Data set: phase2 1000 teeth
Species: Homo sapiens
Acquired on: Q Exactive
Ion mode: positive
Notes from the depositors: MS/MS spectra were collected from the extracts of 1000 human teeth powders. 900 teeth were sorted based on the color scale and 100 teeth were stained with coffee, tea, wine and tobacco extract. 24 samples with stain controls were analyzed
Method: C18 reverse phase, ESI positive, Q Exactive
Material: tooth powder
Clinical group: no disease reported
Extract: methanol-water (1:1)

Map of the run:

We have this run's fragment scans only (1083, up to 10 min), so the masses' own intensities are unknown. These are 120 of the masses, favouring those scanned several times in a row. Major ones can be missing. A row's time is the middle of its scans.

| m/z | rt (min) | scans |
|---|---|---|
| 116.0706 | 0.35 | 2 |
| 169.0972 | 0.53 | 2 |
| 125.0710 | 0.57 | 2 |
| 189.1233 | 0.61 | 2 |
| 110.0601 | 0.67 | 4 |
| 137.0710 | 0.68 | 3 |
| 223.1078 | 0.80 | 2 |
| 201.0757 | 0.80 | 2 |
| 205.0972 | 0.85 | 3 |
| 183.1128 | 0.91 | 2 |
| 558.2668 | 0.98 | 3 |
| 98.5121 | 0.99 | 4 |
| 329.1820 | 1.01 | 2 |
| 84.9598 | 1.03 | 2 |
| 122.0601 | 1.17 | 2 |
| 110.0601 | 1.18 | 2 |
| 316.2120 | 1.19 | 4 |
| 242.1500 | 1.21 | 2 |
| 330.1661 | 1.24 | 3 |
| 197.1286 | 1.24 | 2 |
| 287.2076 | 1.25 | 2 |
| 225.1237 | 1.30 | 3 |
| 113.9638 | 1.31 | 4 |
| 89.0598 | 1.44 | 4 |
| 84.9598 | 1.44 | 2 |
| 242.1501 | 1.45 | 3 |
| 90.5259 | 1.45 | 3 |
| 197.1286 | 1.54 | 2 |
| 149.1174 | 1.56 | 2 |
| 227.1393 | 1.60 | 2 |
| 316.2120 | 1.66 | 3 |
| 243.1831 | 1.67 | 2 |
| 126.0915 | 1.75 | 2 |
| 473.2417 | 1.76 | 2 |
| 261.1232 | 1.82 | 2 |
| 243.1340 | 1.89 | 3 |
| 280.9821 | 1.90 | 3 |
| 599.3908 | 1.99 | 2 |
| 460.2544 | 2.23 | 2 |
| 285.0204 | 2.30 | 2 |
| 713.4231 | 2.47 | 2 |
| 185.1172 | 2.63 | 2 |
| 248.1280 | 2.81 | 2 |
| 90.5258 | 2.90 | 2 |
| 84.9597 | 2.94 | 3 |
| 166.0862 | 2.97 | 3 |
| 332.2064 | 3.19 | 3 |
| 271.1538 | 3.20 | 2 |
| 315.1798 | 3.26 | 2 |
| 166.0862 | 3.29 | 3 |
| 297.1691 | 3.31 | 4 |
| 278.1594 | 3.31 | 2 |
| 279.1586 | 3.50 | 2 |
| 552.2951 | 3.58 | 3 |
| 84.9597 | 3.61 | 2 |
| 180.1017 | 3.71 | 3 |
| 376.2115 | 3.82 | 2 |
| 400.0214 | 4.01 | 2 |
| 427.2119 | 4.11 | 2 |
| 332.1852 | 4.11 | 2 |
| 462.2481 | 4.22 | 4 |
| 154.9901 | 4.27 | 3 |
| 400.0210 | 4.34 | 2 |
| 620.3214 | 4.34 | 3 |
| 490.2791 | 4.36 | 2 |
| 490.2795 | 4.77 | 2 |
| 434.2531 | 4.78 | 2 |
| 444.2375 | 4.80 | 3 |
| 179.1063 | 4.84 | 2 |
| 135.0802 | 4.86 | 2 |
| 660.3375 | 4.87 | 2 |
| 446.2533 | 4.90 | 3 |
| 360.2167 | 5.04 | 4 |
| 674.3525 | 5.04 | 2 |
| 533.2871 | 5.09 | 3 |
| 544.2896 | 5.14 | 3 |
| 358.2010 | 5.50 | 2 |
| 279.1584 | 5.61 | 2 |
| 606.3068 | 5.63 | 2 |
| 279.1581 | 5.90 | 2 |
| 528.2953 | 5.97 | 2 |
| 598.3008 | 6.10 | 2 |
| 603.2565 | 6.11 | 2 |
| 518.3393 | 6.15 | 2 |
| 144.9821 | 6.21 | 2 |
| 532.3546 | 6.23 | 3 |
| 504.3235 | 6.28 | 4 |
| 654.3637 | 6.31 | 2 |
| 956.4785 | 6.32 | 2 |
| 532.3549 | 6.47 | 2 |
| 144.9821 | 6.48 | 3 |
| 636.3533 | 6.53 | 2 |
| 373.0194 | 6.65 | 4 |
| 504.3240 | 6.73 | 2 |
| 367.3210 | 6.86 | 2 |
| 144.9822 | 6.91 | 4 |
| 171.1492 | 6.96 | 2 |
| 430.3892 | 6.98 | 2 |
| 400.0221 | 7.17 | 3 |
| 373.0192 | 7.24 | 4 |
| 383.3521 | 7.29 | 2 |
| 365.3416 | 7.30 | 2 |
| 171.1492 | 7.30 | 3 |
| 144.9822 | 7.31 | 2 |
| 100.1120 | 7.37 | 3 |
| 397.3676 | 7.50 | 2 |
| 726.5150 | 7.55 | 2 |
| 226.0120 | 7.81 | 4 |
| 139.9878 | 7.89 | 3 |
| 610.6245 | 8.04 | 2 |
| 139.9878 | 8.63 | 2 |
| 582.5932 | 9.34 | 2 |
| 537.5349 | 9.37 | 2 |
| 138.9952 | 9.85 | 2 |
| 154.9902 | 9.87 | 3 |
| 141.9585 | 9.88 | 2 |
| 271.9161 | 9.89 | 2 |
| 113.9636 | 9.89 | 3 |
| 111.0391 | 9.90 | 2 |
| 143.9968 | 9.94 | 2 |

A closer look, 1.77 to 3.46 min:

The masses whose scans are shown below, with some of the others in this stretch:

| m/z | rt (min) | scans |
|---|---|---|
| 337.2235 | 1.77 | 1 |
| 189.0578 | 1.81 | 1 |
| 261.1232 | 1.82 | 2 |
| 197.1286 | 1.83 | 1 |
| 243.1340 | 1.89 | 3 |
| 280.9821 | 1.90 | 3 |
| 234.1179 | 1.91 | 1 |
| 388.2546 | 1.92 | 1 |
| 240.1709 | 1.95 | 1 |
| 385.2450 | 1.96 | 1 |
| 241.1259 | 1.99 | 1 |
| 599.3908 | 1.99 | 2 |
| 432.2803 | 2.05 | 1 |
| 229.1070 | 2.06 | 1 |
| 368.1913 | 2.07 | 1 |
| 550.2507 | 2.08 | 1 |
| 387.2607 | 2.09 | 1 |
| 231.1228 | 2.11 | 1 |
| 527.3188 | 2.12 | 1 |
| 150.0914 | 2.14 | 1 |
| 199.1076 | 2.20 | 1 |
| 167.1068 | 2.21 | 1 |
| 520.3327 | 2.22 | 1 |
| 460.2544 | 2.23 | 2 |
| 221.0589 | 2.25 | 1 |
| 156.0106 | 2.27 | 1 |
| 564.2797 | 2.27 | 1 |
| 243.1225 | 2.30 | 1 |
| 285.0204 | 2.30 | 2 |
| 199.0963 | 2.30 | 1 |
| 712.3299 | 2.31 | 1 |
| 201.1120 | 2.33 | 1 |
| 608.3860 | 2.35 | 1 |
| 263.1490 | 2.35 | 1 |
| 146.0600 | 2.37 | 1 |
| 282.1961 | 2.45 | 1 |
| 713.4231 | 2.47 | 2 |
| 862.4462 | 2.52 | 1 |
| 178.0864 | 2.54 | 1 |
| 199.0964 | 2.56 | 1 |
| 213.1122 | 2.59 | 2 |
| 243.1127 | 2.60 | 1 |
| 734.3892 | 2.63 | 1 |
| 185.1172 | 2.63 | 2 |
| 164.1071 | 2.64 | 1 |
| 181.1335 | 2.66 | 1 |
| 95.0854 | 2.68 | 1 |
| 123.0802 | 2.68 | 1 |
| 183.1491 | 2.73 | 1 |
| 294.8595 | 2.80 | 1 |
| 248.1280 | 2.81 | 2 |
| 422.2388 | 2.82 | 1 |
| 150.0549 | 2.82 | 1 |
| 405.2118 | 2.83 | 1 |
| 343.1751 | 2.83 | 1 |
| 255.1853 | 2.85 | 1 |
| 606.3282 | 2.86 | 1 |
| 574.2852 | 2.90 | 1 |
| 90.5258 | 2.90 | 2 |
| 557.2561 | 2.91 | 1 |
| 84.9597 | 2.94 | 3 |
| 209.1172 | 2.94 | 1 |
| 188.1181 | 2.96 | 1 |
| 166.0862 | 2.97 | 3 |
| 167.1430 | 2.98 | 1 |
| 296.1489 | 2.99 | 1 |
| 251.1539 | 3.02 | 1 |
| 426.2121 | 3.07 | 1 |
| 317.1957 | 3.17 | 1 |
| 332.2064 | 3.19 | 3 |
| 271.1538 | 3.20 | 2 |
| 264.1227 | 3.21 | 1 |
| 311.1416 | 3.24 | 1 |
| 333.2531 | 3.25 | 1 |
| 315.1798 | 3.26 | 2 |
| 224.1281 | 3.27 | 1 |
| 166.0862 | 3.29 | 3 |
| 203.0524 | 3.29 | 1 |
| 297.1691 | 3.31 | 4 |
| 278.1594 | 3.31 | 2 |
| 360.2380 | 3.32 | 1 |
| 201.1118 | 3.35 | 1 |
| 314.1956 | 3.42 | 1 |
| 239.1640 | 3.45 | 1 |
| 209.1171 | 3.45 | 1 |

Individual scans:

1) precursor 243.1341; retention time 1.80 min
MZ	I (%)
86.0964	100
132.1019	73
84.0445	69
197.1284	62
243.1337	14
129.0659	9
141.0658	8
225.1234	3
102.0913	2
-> The ion is C11H19N2O4+. Estimated probability 1.00. Class: Carboxylic acids and derivatives.
Fragment ions:
- 84.0445: C4H6NO+
- 86.0964: C5H12N+
- 129.0659: C5H9N2O2+
- 132.1019: C6H14NO2+
- 141.0658: C6H9N2O2+
- 197.1284: C10H17N2O2+ loss of CH2O2
- 243.1337: precursor

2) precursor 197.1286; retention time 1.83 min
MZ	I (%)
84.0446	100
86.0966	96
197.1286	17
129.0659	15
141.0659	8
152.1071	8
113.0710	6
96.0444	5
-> The ion is C10H17N2O2+. Estimated probability 0.93. Class: Carboxylic acids and derivatives.
Fragment ions:
- 84.0446: C4H6NO+
- 86.0966: C5H12N+
- 96.0444: C5H6NO+
- 113.0710: C5H9N2O+ loss of C5H8O
- 129.0659: C5H9N2O2+ loss of C5H8
- 141.0659: C6H9N2O2+ loss of C4H8
- 152.1071: C9H14NO+ loss of CH3NO
- 197.1286: precursor

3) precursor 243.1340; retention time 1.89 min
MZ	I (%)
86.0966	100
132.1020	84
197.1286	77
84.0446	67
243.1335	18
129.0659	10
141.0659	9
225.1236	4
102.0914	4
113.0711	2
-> The ion is C11H19N2O4+. Estimated probability 1.00. Class: Carboxylic acids and derivatives.
Fragment ions:
- 84.0446: C4H6NO+
- 86.0966: C5H12N+
- 129.0659: C5H9N2O2+
- 132.1020: C6H14NO2+
- 141.0659: C6H9N2O2+
- 197.1286: C10H17N2O2+ loss of CH2O2
- 243.1335: precursor

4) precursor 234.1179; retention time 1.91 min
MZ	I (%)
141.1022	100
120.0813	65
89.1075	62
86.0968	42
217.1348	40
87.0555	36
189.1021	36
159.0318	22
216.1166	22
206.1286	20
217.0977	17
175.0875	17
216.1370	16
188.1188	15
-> Fragments with one fitting formula: 87.0555 C3H7N2O+, 86.0968 C5H12N+. Possible markers: 86.0968 (leucine or isoleucine immonium).

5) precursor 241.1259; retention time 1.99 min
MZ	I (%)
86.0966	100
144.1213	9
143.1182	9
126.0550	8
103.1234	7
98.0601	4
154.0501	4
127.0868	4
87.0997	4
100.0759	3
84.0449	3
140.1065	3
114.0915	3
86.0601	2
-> Fragments with one fitting formula: 143.1182 C7H15N2O+, 103.1234 C5H15N2+, 86.0966 C5H12N+. Possible markers: 86.0966 (leucine or isoleucine immonium).

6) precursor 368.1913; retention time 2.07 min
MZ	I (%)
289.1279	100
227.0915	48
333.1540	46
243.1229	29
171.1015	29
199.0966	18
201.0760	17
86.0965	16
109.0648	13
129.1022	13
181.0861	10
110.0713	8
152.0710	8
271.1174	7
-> Likely formula C15H26O9 ([M+NH4]+, ion C15H30NO9+). Estimated probability 0.97.
Fragment ions:
- 109.0648: C7H9O+
- 152.0710: C8H10NO2+
- 171.1015: C9H15O3+
- 181.0861: C10H13O3+
- 199.0966: C10H15O4+
- 201.0760: C9H13O5+
- 243.1229: C12H19O5+
- 271.1174: C13H19O6+
- 289.1279: C13H21O7+
- 333.1540: C15H25O8+ loss of H2O + NH3

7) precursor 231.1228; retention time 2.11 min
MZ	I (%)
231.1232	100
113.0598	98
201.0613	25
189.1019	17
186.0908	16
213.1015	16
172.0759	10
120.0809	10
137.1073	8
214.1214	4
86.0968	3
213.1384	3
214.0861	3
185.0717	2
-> Fragments with one fitting formula: 137.1073 C8H13N2+, 120.0809 C8H10N+, 113.0598 C6H9O2+.

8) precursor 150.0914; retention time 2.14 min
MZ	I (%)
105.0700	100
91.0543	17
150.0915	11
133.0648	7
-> The ion is C9H12NO+. Estimated probability 1.00. Class: Benzene and substituted derivatives.
Fragment ions:
- 91.0543: C7H7+ loss of C2H5NO
- 105.0700: C8H9+ loss of CH3NO
- 133.0648: C9H9O+ loss of NH3
- 150.0915: precursor

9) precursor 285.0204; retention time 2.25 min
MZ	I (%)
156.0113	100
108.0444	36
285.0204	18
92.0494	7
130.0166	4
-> Level 2: Sulfachloropyridazine | C10H9ClN4O2S | [M+H]+ | n1nc(Cl)ccc1NS(=O)(=O)c1ccc(N)cc1. Class: Benzenoids / Benzene and substituted derivatives.
Fragment ions:
- 92.0494: C6H6N+ (*c1ccc(N)cc1)
- 108.0444: C6H6NO+
- 130.0166: C4H5ClN3+ (*Nc1ccc(Cl)nn1)
- 156.0113: C6H6NO2S+ (*S(=O)(=O)c1ccc(N)cc1)
- 285.0204: precursor

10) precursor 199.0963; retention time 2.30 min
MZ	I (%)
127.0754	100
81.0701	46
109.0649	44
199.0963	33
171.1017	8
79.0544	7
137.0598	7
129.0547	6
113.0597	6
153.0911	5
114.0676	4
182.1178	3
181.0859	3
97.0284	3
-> Level 3: related to the [M+H]+ ion of 3,4-dimethoxy-5-hydroxybenzaldehyde, COC(=CO)C(=CCC=O)OC, with +C2H2 (+26.0157 Da). So [M+H]+ of C10H14O4. The link is tentative.
Fragment ions:
- 81.0701: C6H9+
- 109.0649: C7H9O+ loss of C3H6O3
- 113.0597: C6H9O2+ loss of C4H6O2
- 127.0754: C7H11O2+ loss of C3H4O2
- 137.0598: C8H9O2+ loss of C2H6O2
- 181.0859: C10H13O3+ loss of H2O
- 199.0963: precursor

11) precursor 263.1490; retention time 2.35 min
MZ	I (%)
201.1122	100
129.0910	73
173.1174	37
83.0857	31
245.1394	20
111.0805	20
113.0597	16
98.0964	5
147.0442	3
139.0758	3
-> Likely formula C12H22O6 ([M+H]+, ion C12H23O6+). Estimated probability 1.00.
Fragment ions:
- 83.0857: C6H11+
- 111.0805: C7H11O+
- 113.0597: C6H9O2+
- 129.0910: C7H13O2+
- 173.1174: C9H17O3+ loss of C3H6O3
- 201.1122: C10H17O4+ loss of C2H6O2
- 245.1394: C12H21O5+ loss of H2O

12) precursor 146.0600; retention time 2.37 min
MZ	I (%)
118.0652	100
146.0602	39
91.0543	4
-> The ion is C9H8NO+. Estimated probability 1.00.
Fragment ions:
- 91.0543: C7H7+ loss of C2HNO
- 118.0652: C8H8N+ loss of CO
- 146.0602: precursor

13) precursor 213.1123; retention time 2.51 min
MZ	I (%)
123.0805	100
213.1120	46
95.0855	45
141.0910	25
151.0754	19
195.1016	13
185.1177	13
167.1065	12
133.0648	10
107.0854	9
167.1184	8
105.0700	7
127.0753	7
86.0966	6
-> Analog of Cantharidin (CC12C(=O)OC(=O)C1(C)C1CCC2O1); mass difference +16.0313, +CH4. That gives C11H16O4 ([M+H]+). The formula is firmer than the structure.
Fragment ions:
- 95.0855: C7H11+
- 105.0700: C8H9+
- 107.0854: C8H11+
- 123.0805: C8H11O+ loss of C3H6O3
- 133.0648: C9H9O+
- 141.0910: C8H13O2+ loss of C3H4O2
- 151.0754: C9H11O2+ loss of C2H6O2
- 167.1065: C10H15O2+ loss of CH2O2
- 185.1177: C10H17O3+ loss of CO
- 195.1016: C11H15O3+ loss of H2O
- 213.1120: precursor

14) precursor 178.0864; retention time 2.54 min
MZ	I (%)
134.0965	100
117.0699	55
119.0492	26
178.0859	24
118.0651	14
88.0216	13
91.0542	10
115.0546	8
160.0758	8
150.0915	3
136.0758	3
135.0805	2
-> Likely formula C10H11NO2 ([M+H]+, ion C10H12NO2+). Estimated probability 0.75.
Fragment ions:
- 91.0542: C7H7+ loss of C3H5NO2
- 115.0546: C9H7+ loss of CH5NO2
- 117.0699: C9H9+ loss of CH3NO2
- 118.0651: C8H8N+ loss of C2H4O2
- 119.0492: C8H7O+ loss of C2H5NO
- 134.0965: C9H12N+ loss of CO2
- 160.0758: C10H10NO+ loss of H2O
- 178.0859: precursor
Possible structures for C10H11NO2 [M+H]+ (probability):
- 4-Benzyl-2-oxazolidinone, O=C1NC(Cc2ccccc2)CO1, p=0.20
- CC1NC(=O)OC1c1ccccc1, p=0.11
- (1-phenylcyclopropyl)carbamic acid, O=C(O)NC1(c2ccccc2)CC1, p=0.04
- none of these, p=0.65

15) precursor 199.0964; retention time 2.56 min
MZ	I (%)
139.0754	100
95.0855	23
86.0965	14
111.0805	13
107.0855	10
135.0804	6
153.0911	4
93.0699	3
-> Formula C10H14O4 ([M+H]+), rings plus double bonds: 4. No structure assigned.
Fragment ions:
- 95.0855: C7H11+
- 107.0855: C8H11+ loss of C2H4O4
- 111.0805: C7H11O+ loss of C3H4O3
- 135.0804: C9H11O+ loss of CH2O2 + H2O
- 139.0754: C8H11O2+ loss of C2H4O2

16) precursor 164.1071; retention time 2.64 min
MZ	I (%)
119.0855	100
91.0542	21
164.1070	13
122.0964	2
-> The ion is C10H14NO+. Estimated probability 0.99.
Fragment ions:
- 91.0542: C7H7+ loss of C3H7NO
- 119.0855: C9H11+ loss of CH3NO
- 164.1070: precursor

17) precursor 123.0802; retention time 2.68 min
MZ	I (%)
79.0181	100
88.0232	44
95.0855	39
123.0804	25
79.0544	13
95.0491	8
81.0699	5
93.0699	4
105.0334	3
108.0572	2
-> Likely formula C8H10O ([M+H]+, ion C8H11O+). Estimated probability 0.97.
Fragment ions:
- 79.0181: C5H3O+ loss of C3H8
- 79.0544: C6H7+ loss of C2H4O
- 81.0699: C6H9+ loss of C2H2O
- 93.0699: C7H9+ loss of CH2O
- 95.0491: C6H7O+ loss of C2H4
- 95.0855: C7H11+ loss of CO
- 123.0804: precursor
Possible structures for C8H10O [M+H]+ (probability):
- 4-Ethylphenol, CCc1ccc(O)cc1, p=0.06
- 1-Phenylethanol, CC(O)c1ccccc1, p=0.05
- 2-Methylbenzyl alcohol, Cc1ccccc1CO, p=0.04
- 2,6-Xylenol, Cc1cccc(C)c1O, p=0.03
- none of these, p=0.82

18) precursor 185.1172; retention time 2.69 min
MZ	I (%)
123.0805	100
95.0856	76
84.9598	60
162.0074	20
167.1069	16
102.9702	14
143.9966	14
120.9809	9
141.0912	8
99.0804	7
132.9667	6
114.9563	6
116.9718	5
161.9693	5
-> The ion is C10H17O3+. Estimated probability 0.99.
Fragment ions:
- 95.0856: C7H11+ loss of C3H6O3
- 99.0804: C6H11O+ loss of C4H6O2
- 123.0805: C8H11O+ loss of C2H6O2
- 141.0912: C8H13O2+ loss of C2H4O
- 167.1069: C10H15O2+ loss of H2O

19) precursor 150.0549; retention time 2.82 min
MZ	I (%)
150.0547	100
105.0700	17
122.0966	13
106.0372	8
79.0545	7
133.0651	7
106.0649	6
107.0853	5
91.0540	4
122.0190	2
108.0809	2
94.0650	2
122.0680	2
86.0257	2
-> Likely formula C8H7NO2 ([M+H]+, ion C8H8NO2+).

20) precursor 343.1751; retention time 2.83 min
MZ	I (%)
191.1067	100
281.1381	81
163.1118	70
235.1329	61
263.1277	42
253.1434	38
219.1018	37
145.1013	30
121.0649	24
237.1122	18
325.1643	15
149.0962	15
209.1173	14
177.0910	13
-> The ion is C17H27O7+. Estimated probability 1.00.
Fragment ions:
- 121.0649: C8H9O+
- 145.1013: C11H13+
- 149.0962: C10H13O+
- 163.1118: C11H15O+
- 177.0910: C11H13O2+
- 191.1067: C12H15O2+
- 209.1173: C12H17O3+
- 235.1329: C14H19O3+
- 237.1122: C13H17O4+
- 253.1434: C14H21O4+ loss of C3H6O3
- 263.1277: C15H19O4+
- 281.1381: C15H21O5+ loss of C2H6O2
- 325.1643: C17H25O6+ loss of H2O

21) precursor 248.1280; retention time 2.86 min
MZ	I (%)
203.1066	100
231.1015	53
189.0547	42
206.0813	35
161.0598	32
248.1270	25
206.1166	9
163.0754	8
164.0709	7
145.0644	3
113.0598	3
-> The ion is C14H18NO3+. Estimated probability 1.00.
Fragment ions:
- 161.0598: C10H9O2+ loss of C4H9NO
- 163.0754: C10H11O2+ loss of C4H7NO
- 164.0709: C9H10NO2+ loss of C5H8O
- 189.0547: C11H9O3+ loss of C3H9N
- 203.1066: C13H15O2+ loss of CH3NO
- 206.0813: C11H12NO3+ loss of C3H6
- 206.1166: C12H16NO2+ loss of C2H2O
- 231.1015: C14H15O3+ loss of NH3
- 248.1270: precursor

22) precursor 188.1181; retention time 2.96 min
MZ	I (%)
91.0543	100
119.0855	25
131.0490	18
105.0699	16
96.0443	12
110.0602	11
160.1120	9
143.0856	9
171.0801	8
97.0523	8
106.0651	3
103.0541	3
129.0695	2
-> Likely formula C11H13N3 ([M+H]+, ion C11H14N3+). Estimated probability 0.95.
Fragment ions:
- 91.0543: C7H7+ loss of C4H7N3
- 105.0699: C8H9+ loss of C3H5N3
- 119.0855: C9H11+ loss of C2H3N3

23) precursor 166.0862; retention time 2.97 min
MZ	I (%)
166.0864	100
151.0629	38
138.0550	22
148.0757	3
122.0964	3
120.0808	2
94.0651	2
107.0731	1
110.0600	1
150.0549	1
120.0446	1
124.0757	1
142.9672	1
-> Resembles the [M+H]+ spectrum of m-Cumenyl methylcarbamate (CNC(=O)Oc1cccc(C(C)C)c1, m/z 194.1176); the precursor differs by -C2H4. That gives C9H11NO2 ([M+H]+). The scaffold is a hypothesis.
Fragment ions:
- 94.0651: C6H8N+ loss of C3H4O2
- 120.0446: C7H6NO+ loss of C2H6O
- 122.0964: C8H12N+ loss of CO2
- 138.0550: C7H8NO2+ loss of C2H4
- 148.0757: C9H10NO+ loss of H2O
- 150.0549: C8H8NO2+ loss of CH4
- 151.0629: C8H9NO2+•
- 166.0864: precursor

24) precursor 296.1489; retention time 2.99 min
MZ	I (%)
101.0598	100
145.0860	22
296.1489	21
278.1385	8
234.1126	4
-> The ion is C15H22NO5+. Estimated probability 0.99.
Fragment ions:
- 101.0598: C5H9O2+
- 145.0860: C7H13O3+
- 234.1126: C13H16NO3+ loss of C2H6O2
- 278.1385: C15H20NO4+ loss of H2O
- 296.1489: precursor

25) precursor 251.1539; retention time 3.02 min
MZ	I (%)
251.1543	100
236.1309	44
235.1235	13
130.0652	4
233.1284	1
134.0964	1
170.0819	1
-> The ion is C17H19N2+. Estimated probability 0.98.
Fragment ions:
- 130.0652: C9H8N+
- 235.1235: C16H15N2+ loss of CH4
- 236.1309: C16H16N2+•
- 251.1543: precursor
Possible structures for C17H18N2 [M+H]+ (probability):
- 4-(1H-indol-3-ylmethyl)-N,N-dimethylaniline, CN(C)c1ccc(Cc2c[nH]c3ccccc23)cc1, p=0.26
- none of these, p=0.74

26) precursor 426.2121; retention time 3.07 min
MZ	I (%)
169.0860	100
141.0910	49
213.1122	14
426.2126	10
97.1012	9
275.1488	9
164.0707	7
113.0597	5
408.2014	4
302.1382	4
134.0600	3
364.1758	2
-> Level 4: C21H32NO8+.
Fragment ions:
- 97.1012: C7H13+
- 113.0597: C6H9O2+
- 141.0910: C8H13O2+
- 164.0707: C9H10NO2+
- 169.0860: C9H13O3+
- 213.1122: C11H17O4+
- 275.1488: C13H23O6+
- 426.2126: precursor

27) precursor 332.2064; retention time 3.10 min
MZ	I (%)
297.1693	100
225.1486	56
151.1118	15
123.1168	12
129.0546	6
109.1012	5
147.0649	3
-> The ion is C16H30NO6+. Estimated probability 1.00.
Fragment ions:
- 109.1012: C8H13+
- 123.1168: C9H15+
- 129.0546: C6H9O3+
- 151.1118: C10H15O+
- 225.1486: C13H21O3+
- 297.1693: C16H25O5+ loss of H2O + NH3

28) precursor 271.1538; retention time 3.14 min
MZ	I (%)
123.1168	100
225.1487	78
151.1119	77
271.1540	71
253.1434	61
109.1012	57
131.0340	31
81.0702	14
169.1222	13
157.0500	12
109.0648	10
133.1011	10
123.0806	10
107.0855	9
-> The ion is C14H23O5+. Estimated probability 0.99.
Fragment ions:
- 81.0702: C6H9+
- 107.0855: C8H11+
- 109.0648: C7H9O+
- 109.1012: C8H13+
- 123.0806: C8H11O+
- 123.1168: C9H15+
- 131.0340: C5H7O4+
- 133.1011: C10H13+
- 151.1119: C10H15O+
- 157.0500: C7H9O4+
- 169.1222: C10H17O2+
- 225.1487: C13H21O3+ loss of CH2O2
- 253.1434: C14H21O4+ loss of H2O
- 271.1540: precursor

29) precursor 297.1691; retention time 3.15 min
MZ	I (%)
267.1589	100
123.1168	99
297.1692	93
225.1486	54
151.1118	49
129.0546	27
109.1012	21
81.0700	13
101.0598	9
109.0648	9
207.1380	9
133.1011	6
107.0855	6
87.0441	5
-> Ion formula probably C16H25O5+. Estimated probability 0.61.
Fragment ions:
- 81.0700: C6H9+
- 87.0441: C4H7O2+
- 101.0598: C5H9O2+
- 107.0855: C8H11+
- 109.0648: C7H9O+
- 109.1012: C8H13+
- 123.1168: C9H15+
- 129.0546: C6H9O3+
- 133.1011: C10H13+
- 151.1118: C10H15O+
- 207.1380: C13H19O2+ loss of C3H6O3
- 225.1486: C13H21O3+ loss of C3H4O2
- 267.1589: C15H23O4+ loss of CH2O
- 297.1692: precursor

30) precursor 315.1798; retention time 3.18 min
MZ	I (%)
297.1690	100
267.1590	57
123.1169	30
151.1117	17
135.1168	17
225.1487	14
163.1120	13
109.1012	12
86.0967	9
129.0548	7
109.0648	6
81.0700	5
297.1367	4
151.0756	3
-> The ion is C16H27O6+. Estimated probability 0.93.
Fragment ions:
- 81.0700: C6H9+
- 109.0648: C7H9O+
- 109.1012: C8H13+
- 123.1169: C9H15+
- 129.0548: C6H9O3+
- 135.1168: C10H15+
- 151.1117: C10H15O+
- 163.1120: C11H15O+
- 225.1487: C13H21O3+ loss of C3H6O3
- 267.1590: C15H23O4+ loss of CH4O2
- 297.1690: C16H25O5+ loss of H2O

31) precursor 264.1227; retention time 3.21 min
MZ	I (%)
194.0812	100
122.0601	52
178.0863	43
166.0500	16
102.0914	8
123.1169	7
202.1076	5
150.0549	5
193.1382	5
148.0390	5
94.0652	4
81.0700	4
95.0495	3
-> The ion is C14H18NO4+. Estimated probability 0.99.
Fragment ions:
- 94.0652: C6H8N+
- 102.0914: C5H12NO+
- 122.0601: C7H8NO+
- 123.1169: C9H15+
- 148.0390: C8H6NO2+
- 150.0549: C8H8NO2+
- 166.0500: C8H8NO3+ loss of C6H10O
- 178.0863: C10H12NO2+ loss of C4H6O2
- 194.0812: C10H12NO3+ loss of C4H6O

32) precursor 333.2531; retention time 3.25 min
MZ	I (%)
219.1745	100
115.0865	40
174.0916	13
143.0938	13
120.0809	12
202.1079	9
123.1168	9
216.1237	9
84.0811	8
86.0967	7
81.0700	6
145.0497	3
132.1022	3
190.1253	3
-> Likely formula C20H32N2O2 ([M+H]+, ion C20H33N2O2+). Estimated probability 0.88.
Fragment ions:
- 81.0700: C6H9+
- 84.0811: C5H10N+
- 86.0967: C5H12N+
- 115.0865: C5H11N2O+
- 120.0809: C8H10N+
- 123.1168: C9H15+
- 174.0916: C11H12NO+
- 219.1745: C15H23O+

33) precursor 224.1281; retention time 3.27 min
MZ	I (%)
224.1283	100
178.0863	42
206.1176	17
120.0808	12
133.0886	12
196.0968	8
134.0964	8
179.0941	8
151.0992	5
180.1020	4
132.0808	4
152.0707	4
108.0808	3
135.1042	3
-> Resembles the [M+H]+ spectrum of 2-(N-Ethyl-m-toluidino)ethanol (CCN(CCO)c1cccc(C)c1, m/z 180.1383); the precursor differs by +CO2. Likely C12H17NO3, observed as [M+H]+. Treat the relationship as a lead only.
Fragment ions:
- 108.0808: C7H10N+
- 120.0808: C8H10N+
- 132.0808: C9H10N+ loss of C3H8O3
- 134.0964: C9H12N+ loss of C3H6O3
- 151.0992: C9H13NO+•
- 152.0707: C8H10NO2+ loss of C4H8O
- 178.0863: C10H12NO2+ loss of C2H6O
- 179.0941: C10H13NO2+•
- 180.1020: C10H14NO2+ loss of C2H4O
- 196.0968: C10H14NO3+ loss of C2H4
- 206.1176: C12H16NO2+ loss of H2O
- 224.1283: precursor

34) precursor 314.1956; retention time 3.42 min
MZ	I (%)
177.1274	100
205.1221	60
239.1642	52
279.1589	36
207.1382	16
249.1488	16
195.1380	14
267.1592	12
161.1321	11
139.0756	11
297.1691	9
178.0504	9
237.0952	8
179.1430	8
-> Ion formula probably C16H28NO5+. Estimated probability 0.85.
Fragment ions:
- 139.0756: C8H11O2+
- 161.1321: C12H17+
- 177.1274: C12H17O+
- 179.1430: C12H19O+
- 195.1380: C12H19O2+
- 205.1221: C13H17O2+
- 207.1382: C13H19O2+
- 239.1642: C14H23O3+ loss of C2H5NO2
- 249.1488: C15H21O3+
- 267.1592: C15H23O4+ loss of CH5NO
- 279.1589: C16H23O4+ loss of H2O + NH3
- 297.1691: C16H25O5+ loss of NH3

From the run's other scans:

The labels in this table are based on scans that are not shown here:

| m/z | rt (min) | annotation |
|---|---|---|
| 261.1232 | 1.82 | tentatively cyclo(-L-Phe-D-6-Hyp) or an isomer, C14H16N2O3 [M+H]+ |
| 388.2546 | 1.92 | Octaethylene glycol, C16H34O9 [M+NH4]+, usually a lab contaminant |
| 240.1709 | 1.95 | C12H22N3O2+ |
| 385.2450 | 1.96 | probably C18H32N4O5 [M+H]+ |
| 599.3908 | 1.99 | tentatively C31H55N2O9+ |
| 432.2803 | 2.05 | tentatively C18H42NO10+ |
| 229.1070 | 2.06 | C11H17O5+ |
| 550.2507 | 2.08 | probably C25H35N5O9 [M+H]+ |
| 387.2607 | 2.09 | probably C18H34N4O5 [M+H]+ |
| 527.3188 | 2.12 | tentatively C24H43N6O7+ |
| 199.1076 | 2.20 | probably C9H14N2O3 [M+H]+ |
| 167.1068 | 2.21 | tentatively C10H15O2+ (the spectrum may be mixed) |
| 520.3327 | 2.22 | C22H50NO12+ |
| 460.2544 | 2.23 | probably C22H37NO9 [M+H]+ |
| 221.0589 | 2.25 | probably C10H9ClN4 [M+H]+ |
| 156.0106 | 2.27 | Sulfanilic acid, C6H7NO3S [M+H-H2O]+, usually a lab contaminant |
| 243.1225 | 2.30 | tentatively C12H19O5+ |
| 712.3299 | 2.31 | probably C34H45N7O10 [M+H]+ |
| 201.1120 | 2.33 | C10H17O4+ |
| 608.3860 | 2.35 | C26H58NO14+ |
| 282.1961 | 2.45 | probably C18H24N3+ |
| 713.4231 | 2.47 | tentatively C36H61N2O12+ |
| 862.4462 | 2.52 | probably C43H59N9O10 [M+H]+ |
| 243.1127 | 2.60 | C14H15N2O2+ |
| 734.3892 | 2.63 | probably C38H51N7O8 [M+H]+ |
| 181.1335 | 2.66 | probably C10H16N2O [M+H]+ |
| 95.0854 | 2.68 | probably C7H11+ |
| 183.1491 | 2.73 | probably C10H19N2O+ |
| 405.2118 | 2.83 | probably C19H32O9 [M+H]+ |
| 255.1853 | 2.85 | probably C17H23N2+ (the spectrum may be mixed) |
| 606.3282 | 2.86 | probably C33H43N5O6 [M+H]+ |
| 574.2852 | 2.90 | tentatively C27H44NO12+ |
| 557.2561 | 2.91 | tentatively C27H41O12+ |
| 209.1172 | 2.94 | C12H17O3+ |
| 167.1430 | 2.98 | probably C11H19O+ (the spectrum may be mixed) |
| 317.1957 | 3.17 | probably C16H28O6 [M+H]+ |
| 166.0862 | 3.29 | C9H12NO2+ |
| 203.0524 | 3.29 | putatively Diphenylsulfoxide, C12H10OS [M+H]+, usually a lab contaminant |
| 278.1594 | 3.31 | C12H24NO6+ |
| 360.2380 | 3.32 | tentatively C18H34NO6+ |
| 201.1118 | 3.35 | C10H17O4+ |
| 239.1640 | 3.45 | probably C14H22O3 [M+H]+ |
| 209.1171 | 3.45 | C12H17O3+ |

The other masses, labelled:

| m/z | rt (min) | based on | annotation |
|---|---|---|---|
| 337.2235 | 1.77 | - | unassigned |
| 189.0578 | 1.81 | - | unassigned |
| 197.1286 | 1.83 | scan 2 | C10H17N2O2+ |
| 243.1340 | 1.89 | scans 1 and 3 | C11H19N2O4+ |
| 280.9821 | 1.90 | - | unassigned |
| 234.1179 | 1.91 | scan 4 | unassigned |
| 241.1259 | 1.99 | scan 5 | unassigned |
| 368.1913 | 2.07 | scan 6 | probably C15H26O9 [M+NH4]+ |
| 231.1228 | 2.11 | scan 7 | unassigned |
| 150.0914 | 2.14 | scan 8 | C9H12NO+ |
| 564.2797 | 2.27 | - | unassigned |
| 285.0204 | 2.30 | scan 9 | putatively Sulfachloropyridazine, C10H9ClN4O2S [M+H]+, often an added standard |
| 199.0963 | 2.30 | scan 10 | probably C10H14O4 [M+H]+ |
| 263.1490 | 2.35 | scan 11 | probably C12H22O6 [M+H]+ |
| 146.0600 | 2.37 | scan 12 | C9H8NO+ |
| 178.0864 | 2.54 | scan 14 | probably C10H11NO2 [M+H]+ |
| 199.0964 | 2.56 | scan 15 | probably C10H14O4 [M+H]+ |
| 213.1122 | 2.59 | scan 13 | probably C11H16O4 [M+H]+ |
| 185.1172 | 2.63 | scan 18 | C10H17O3+ |
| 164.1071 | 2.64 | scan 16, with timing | probably [M+H-NH3]+ of the molecule that gives 181.1335 (C10H16N2O) |
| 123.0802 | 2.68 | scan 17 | probably C8H10O [M+H]+ |
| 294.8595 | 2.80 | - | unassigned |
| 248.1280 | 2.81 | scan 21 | C14H18NO3+ |
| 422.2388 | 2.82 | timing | probably [M+NH4]+ of the molecule that gives 405.2118 (C19H32O9) |
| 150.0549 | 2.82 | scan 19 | probably C8H7NO2 [M+H]+ |
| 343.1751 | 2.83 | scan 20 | C17H27O7+ |
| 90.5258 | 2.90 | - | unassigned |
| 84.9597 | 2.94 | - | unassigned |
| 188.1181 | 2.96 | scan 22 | probably C11H13N3 [M+H]+ |
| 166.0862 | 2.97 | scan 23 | probably C9H11NO2 [M+H]+ |
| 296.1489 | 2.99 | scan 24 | C15H22NO5+ |
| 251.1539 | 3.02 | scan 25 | C17H19N2+ |
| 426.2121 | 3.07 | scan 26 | C21H32NO8+ |
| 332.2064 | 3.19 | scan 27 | C16H30NO6+ |
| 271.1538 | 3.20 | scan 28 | C14H23O5+ |
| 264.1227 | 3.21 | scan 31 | C14H18NO4+ |
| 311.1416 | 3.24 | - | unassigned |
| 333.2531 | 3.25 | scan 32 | probably C20H32N2O2 [M+H]+ |
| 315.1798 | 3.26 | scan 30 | C16H27O6+ |
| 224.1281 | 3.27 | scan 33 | probably C12H17NO3 [M+H]+ |
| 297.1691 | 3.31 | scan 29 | tentatively C16H25O5+ |
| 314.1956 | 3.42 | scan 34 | tentatively C16H28NO5+ |

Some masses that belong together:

- At 2.66 min, 2 masses probably come from one molecule, C10H16N2O: 181.1335 [M+H]+ and 164.1071 [M+H-NH3]+.
- At 2.83 min, 2 masses probably come from one molecule, C19H32O9: 405.2118 [M+H]+ and 422.2388 [M+NH4]+.